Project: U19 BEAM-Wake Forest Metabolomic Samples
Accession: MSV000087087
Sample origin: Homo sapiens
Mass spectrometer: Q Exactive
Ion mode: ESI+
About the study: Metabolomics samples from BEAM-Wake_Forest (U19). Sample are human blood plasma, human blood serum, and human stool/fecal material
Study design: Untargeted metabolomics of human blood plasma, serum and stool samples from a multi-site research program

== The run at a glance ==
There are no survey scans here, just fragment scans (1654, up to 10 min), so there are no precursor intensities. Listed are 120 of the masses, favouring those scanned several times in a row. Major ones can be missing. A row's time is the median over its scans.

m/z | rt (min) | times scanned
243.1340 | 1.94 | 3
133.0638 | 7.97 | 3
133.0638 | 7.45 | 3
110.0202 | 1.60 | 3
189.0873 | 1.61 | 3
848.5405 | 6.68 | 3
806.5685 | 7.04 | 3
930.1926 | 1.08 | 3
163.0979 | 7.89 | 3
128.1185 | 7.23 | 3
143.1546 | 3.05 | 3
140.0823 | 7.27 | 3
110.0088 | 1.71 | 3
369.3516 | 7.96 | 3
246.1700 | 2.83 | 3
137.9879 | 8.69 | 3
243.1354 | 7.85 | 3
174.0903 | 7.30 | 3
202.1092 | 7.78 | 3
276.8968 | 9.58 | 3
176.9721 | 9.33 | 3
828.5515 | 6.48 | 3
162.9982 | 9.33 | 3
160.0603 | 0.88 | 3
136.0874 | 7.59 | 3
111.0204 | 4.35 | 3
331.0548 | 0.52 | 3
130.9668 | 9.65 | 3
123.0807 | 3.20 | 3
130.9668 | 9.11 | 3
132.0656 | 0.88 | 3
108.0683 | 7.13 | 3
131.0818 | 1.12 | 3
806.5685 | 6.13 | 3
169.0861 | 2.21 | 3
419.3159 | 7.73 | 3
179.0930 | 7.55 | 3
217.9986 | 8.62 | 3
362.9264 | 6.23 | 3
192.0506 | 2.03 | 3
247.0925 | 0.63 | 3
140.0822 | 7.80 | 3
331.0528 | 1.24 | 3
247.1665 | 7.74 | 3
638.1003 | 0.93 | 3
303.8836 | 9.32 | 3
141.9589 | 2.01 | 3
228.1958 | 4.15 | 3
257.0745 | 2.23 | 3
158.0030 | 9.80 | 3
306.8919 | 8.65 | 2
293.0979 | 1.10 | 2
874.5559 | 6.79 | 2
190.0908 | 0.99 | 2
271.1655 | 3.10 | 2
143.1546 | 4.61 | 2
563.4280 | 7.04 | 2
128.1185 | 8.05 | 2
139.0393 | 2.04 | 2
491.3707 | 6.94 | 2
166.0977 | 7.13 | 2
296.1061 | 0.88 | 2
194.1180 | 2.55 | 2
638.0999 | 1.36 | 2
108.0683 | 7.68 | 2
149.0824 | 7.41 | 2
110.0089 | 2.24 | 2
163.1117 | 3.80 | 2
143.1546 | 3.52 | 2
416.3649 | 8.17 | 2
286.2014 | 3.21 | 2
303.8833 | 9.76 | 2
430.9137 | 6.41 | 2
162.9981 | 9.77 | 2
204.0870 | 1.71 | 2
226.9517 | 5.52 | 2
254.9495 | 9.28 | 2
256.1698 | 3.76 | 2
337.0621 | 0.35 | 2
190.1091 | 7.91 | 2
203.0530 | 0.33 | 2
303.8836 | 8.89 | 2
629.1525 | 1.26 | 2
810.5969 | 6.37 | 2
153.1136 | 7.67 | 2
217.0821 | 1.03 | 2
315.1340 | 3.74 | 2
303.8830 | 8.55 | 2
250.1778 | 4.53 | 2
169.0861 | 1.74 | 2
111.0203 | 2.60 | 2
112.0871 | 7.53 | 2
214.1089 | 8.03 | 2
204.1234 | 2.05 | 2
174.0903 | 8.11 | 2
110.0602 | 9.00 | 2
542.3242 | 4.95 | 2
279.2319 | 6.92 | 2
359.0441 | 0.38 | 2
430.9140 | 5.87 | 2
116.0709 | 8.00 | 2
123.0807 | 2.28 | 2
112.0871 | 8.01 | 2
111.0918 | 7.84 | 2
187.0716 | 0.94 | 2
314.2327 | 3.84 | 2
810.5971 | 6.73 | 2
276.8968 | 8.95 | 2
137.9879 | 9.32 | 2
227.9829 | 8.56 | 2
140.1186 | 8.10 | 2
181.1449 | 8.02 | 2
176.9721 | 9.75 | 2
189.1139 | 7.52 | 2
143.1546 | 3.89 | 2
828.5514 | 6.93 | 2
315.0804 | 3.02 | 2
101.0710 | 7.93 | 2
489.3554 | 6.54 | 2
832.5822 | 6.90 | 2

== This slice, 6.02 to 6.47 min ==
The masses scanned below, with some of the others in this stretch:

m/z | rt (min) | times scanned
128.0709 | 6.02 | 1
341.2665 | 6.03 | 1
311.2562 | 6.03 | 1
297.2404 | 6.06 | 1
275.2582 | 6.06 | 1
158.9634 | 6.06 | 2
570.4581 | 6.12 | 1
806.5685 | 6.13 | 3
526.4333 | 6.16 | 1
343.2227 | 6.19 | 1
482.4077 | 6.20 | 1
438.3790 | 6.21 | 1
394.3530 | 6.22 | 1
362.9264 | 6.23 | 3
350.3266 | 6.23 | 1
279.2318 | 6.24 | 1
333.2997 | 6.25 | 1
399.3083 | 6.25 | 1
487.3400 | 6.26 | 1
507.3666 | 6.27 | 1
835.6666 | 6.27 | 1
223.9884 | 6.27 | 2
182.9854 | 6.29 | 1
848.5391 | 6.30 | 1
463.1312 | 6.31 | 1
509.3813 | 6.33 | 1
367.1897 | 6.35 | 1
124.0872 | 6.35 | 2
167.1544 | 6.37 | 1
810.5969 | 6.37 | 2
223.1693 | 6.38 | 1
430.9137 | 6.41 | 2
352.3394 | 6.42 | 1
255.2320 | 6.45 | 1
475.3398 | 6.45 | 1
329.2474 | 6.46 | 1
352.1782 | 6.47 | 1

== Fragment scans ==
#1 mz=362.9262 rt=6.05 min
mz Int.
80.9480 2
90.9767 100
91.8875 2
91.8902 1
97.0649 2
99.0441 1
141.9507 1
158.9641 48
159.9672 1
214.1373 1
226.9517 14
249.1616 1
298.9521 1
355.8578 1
Reads as salt cluster ion.

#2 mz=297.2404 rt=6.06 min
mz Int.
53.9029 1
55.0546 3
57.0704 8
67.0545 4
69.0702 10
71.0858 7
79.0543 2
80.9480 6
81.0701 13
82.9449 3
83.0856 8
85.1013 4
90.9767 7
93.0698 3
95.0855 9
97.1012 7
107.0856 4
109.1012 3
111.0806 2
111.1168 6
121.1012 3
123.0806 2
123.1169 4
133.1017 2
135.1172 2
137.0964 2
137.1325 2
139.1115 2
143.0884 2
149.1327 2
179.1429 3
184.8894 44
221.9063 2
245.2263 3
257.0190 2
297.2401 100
Best ion formula, uncertain: C16H34NaO3+. This ion alone may not settle the call.
Annotated peaks: 297.2401 precursor; 149.1327 C11H17+; 139.1115 C9H15O+; 137.1325 C10H17+; 135.1172 C10H15+; 123.1169 C9H15+; 121.1012 C9H13+; 111.1168 C8H15+; 111.0806 C7H11O+; 109.1012 C8H13+; 107.0856 C8H11+; 97.1012 C7H13+; 95.0855 C7H11+; 93.0698 C7H9+; 85.1013 C6H13+; 83.0856 C6H11+; 81.0701 C6H9+; 79.0543 C6H7+; 71.0858 C5H11+; 69.0702 C5H9+; 67.0545 C5H7+; 57.0704 C4H9+; 55.0546 C4H7+

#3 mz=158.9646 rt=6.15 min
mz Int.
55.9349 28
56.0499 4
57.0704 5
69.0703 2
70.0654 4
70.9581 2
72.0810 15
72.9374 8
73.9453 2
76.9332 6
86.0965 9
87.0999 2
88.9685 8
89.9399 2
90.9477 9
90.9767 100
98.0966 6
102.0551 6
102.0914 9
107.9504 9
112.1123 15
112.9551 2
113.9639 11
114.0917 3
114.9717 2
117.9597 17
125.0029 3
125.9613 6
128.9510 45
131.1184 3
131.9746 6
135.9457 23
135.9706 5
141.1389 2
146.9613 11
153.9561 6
Reads as salt cluster ion.

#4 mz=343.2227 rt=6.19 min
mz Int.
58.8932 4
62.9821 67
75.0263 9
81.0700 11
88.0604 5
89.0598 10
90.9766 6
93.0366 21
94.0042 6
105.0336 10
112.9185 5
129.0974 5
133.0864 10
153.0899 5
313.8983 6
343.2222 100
Low-mass fragments fit 133.0864 C6H13O3+, 89.0598 C4H9O2+, 81.0700 C6H9+. Possible markers: 89.0598 (polyethylene glycol unit).

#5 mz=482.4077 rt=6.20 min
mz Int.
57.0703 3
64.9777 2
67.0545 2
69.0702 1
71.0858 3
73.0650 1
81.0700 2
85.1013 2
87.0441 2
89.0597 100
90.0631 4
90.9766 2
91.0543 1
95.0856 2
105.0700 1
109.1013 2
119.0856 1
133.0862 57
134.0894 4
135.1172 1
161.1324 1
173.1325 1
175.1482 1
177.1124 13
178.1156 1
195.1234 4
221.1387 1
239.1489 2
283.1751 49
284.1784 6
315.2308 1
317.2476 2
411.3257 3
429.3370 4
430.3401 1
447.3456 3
Low-mass fragments fit 133.0862 C6H13O3+, 89.0597 C4H9O2+. Possible markers: 133.0862 (polyethylene glycol unit), 89.0597 (polyethylene glycol unit).

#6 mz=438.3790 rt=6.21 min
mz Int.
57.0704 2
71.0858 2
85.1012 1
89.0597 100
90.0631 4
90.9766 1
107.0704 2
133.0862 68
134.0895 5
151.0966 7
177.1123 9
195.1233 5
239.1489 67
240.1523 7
C23H52NO6+; most likely C23H48O6 as [M+NH4]+. No structure assigned. Likely class: Organooxygen compounds.
Annotated peaks: 239.1489 C10H23O6+ (loss of C13H29N); 195.1233 C8H19O5+; 151.0966 C6H15O4+
Structure candidates for C23H48O6 [M+NH4]+, most likely first: 2-[2-[2-[2-(2-tridecoxyethoxy)ethoxy]ethoxy]ethoxy]ethanol, CCCCCCCCCCCCCOCCOCCOCCOCCOCCO (0.20); CCCCCCCCCCCC(C)OCCOCCOCCOCCOCCO (in silico) (0.11); not listed (0.69)

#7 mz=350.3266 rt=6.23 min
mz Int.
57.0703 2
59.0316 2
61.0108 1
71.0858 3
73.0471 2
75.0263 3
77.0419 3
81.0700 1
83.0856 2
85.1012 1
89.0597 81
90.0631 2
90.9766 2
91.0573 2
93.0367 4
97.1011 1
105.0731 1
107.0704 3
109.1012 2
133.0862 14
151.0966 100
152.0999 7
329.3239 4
[M+NH4]+ of C19H40O4; a weak lead is 2-[2-(2-tridecoxyethoxy)ethoxy]ethanol, CCCCCCCCCCCCCOCCOCCOCCO or something close to it. Likely class: Organooxygen compounds.
Annotated peaks: 151.0966 C6H15O4+ (loss of C13H29N)

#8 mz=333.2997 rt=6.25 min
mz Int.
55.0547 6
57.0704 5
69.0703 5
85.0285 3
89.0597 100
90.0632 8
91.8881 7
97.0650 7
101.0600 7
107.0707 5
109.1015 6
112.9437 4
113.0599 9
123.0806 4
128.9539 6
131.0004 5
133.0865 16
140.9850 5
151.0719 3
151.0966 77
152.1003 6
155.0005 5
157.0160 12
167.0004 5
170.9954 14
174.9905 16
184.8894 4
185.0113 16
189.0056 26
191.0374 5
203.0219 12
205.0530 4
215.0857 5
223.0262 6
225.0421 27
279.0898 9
[M+H]+ of C19H40O4; a weak lead is 2-[2-(2-tridecoxyethoxy)ethoxy]ethanol, CCCCCCCCCCCCCOCCOCCOCCO or something close to it. Likely class: Organooxygen compounds.
Annotated peaks: 151.0966 C6H15O4+ (loss of C13H26); 123.0806 C8H11O+; 113.0599 C6H9O2+; 109.1015 C8H13+; 107.0707 C4H11O3+; 101.0600 C5H9O2+; 97.0650 C6H9O+; 69.0703 C5H9+; 57.0704 C4H9+; 55.0547 C4H7+

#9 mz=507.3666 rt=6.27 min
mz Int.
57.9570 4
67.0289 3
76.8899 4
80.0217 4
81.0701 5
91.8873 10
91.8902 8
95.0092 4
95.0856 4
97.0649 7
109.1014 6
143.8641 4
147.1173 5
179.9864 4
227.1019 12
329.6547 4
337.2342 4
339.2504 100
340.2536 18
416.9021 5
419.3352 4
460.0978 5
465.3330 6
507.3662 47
Best ion formula, uncertain: C30H51O6+. This ion alone may not settle the call.

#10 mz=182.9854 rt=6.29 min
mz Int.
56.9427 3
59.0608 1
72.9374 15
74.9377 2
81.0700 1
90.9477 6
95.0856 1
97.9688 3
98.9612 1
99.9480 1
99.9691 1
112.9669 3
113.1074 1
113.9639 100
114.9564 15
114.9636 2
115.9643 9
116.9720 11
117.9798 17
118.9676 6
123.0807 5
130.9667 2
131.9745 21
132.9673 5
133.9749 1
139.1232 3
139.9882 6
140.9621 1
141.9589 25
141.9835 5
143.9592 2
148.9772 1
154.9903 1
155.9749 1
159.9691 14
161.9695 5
Reads as inorganic or metal-containing ion.

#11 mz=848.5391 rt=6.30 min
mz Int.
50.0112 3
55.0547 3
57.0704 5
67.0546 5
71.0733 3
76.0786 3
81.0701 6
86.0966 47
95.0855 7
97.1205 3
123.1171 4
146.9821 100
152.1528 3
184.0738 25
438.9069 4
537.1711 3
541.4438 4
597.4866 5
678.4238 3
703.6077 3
Low-mass fragments fit 95.0855 C7H11+, 86.0966 C5H12N+, 81.0701 C6H9+, 57.0704 C4H9+.

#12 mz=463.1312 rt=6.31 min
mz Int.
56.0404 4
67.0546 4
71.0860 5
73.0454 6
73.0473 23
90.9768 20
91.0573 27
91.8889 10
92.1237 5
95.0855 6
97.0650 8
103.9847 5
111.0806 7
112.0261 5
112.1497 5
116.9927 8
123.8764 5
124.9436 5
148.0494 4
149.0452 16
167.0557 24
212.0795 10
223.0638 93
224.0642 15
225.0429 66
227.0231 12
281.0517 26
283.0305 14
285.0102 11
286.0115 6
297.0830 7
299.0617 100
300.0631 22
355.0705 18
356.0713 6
Low-mass fragments fit 111.0806 C7H11O+, 97.0650 C6H9O+, 95.0855 C7H11+, 71.0860 C5H11+. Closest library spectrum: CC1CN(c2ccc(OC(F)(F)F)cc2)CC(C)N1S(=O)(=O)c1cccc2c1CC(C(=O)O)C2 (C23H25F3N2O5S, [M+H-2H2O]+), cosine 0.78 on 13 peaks; too weak to name it.

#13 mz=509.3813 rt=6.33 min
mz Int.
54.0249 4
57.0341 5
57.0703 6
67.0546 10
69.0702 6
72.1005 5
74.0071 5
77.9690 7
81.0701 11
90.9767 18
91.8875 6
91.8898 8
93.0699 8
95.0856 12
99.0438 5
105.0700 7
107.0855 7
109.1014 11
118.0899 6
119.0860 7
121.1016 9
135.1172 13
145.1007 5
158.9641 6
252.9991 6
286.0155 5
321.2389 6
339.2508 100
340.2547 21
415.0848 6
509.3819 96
C28H54NaO6+; most likely C28H54O6 as [M+Na]+. No structure assigned. Likely class: Fatty Acyls. This ion alone may not settle the call.
Annotated peaks: 509.3819 precursor; 339.2508 C18H36NaO4+ (loss of C10H18O2); 145.1007 C11H13+; 135.1172 C10H15+; 121.1016 C9H13+; 119.0860 C9H11+; 109.1014 C8H13+; 107.0855 C8H11+; 105.0700 C8H9+; 99.0438 C5H7O2+; 95.0856 C7H11+; 93.0699 C7H9+; 81.0701 C6H9+; 69.0702 C5H9+; 67.0546 C5H7+; 57.0703 C4H9+; 57.0341 C3H5O+

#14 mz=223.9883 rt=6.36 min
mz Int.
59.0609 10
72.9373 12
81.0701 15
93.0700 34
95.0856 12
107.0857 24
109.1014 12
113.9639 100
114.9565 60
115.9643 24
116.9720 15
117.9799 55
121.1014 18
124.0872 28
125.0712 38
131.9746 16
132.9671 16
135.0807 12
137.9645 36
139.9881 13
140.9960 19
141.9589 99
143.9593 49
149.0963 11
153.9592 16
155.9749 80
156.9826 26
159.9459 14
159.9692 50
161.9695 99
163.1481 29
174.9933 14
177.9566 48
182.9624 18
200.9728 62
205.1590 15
Reads as inorganic or metal-containing ion.

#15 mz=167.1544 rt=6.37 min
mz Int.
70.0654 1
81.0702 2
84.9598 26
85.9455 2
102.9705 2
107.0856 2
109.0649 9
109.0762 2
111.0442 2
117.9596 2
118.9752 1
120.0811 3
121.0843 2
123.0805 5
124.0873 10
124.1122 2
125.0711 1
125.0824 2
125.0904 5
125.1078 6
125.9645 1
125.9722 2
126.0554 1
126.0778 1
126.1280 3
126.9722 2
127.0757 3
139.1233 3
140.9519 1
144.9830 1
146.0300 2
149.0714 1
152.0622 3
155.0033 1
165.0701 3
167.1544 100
Best ion formula, uncertain: C10H19N2+. The call may need more than this one scan.

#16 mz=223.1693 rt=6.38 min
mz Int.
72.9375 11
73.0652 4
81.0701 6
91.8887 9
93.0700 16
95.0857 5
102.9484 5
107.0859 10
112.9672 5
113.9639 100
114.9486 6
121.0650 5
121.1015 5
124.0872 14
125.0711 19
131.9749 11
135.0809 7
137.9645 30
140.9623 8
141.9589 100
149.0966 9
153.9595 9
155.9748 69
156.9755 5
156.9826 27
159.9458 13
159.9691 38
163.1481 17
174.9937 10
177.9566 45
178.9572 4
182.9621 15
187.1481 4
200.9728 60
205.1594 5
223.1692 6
C14H23O2+; most likely C14H22O2 as [M+H]+. No structure assigned. Much of the strong signal is not assigned to this ion.

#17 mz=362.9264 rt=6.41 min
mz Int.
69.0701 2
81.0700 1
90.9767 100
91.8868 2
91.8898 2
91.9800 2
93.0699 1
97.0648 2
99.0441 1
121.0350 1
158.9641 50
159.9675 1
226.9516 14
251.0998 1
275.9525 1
Reads as salt cluster ion.

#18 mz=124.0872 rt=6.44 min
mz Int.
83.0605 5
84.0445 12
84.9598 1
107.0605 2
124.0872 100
Ion formula C6H10N3+; adduct and structure open.

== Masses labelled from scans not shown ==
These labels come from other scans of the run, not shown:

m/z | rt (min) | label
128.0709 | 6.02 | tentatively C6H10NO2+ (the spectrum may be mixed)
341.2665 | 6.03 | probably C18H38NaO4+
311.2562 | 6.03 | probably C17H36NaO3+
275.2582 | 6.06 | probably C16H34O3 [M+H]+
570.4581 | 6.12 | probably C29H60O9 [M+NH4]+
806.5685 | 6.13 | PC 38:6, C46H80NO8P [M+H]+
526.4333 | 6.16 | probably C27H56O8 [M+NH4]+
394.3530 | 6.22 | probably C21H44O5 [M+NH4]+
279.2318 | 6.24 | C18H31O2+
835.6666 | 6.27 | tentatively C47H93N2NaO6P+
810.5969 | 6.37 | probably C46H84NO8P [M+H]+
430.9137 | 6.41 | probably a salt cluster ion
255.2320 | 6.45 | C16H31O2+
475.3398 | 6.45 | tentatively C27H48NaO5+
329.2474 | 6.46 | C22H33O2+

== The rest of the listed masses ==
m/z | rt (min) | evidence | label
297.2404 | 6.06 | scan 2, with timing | probably [M+Na]+ of the molecule that gives 275.2582 (C16H34O3)
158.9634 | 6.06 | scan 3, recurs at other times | probably a salt cluster ion (perhaps background, or a peak's tail)
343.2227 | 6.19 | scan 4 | unknown
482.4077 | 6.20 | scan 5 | unknown
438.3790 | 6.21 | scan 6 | probably C23H48O6 [M+NH4]+
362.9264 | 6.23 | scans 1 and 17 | probably a salt cluster ion
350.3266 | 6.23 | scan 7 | tentatively 2-[2-(2-tridecoxyethoxy)ethoxy]ethanol or an isomer, C19H40O4 [M+NH4]+, usually a lab contaminant
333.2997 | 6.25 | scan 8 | tentatively 2-[2-(2-tridecoxyethoxy)ethoxy]ethanol or an isomer, C19H40O4 [M+H]+, usually a lab contaminant
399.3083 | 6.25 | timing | probably [M+Na]+ of the molecule that gives 394.3530 (C21H44O5)
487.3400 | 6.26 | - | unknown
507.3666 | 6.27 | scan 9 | tentatively C30H51O6+
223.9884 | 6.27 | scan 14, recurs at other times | probably an inorganic or metal-containing ion (perhaps background, or a peak's tail)
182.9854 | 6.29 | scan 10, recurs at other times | probably an inorganic or metal-containing ion (perhaps background, or a peak's tail)
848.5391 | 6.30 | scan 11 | unknown
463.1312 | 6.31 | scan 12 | unknown
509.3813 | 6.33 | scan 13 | probably C28H54O6 [M+Na]+
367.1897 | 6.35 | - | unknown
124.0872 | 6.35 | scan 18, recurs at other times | probably C6H10N3+ (perhaps background, or a peak's tail)
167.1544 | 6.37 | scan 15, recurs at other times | tentatively C10H19N2+ (perhaps background, or a peak's tail)
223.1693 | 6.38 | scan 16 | probably C14H22O2 [M+H]+ (the spectrum may be mixed)
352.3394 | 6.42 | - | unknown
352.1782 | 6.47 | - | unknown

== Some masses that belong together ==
- At 6.06 min, 2 masses probably come from one molecule, C16H34O3: 275.2582 [M+H]+ and 297.2404 [M+Na]+.
- At 6.22 min, 2 masses probably come from one molecule, C21H44O5: 394.3530 [M+NH4]+ and 399.3083 [M+Na]+.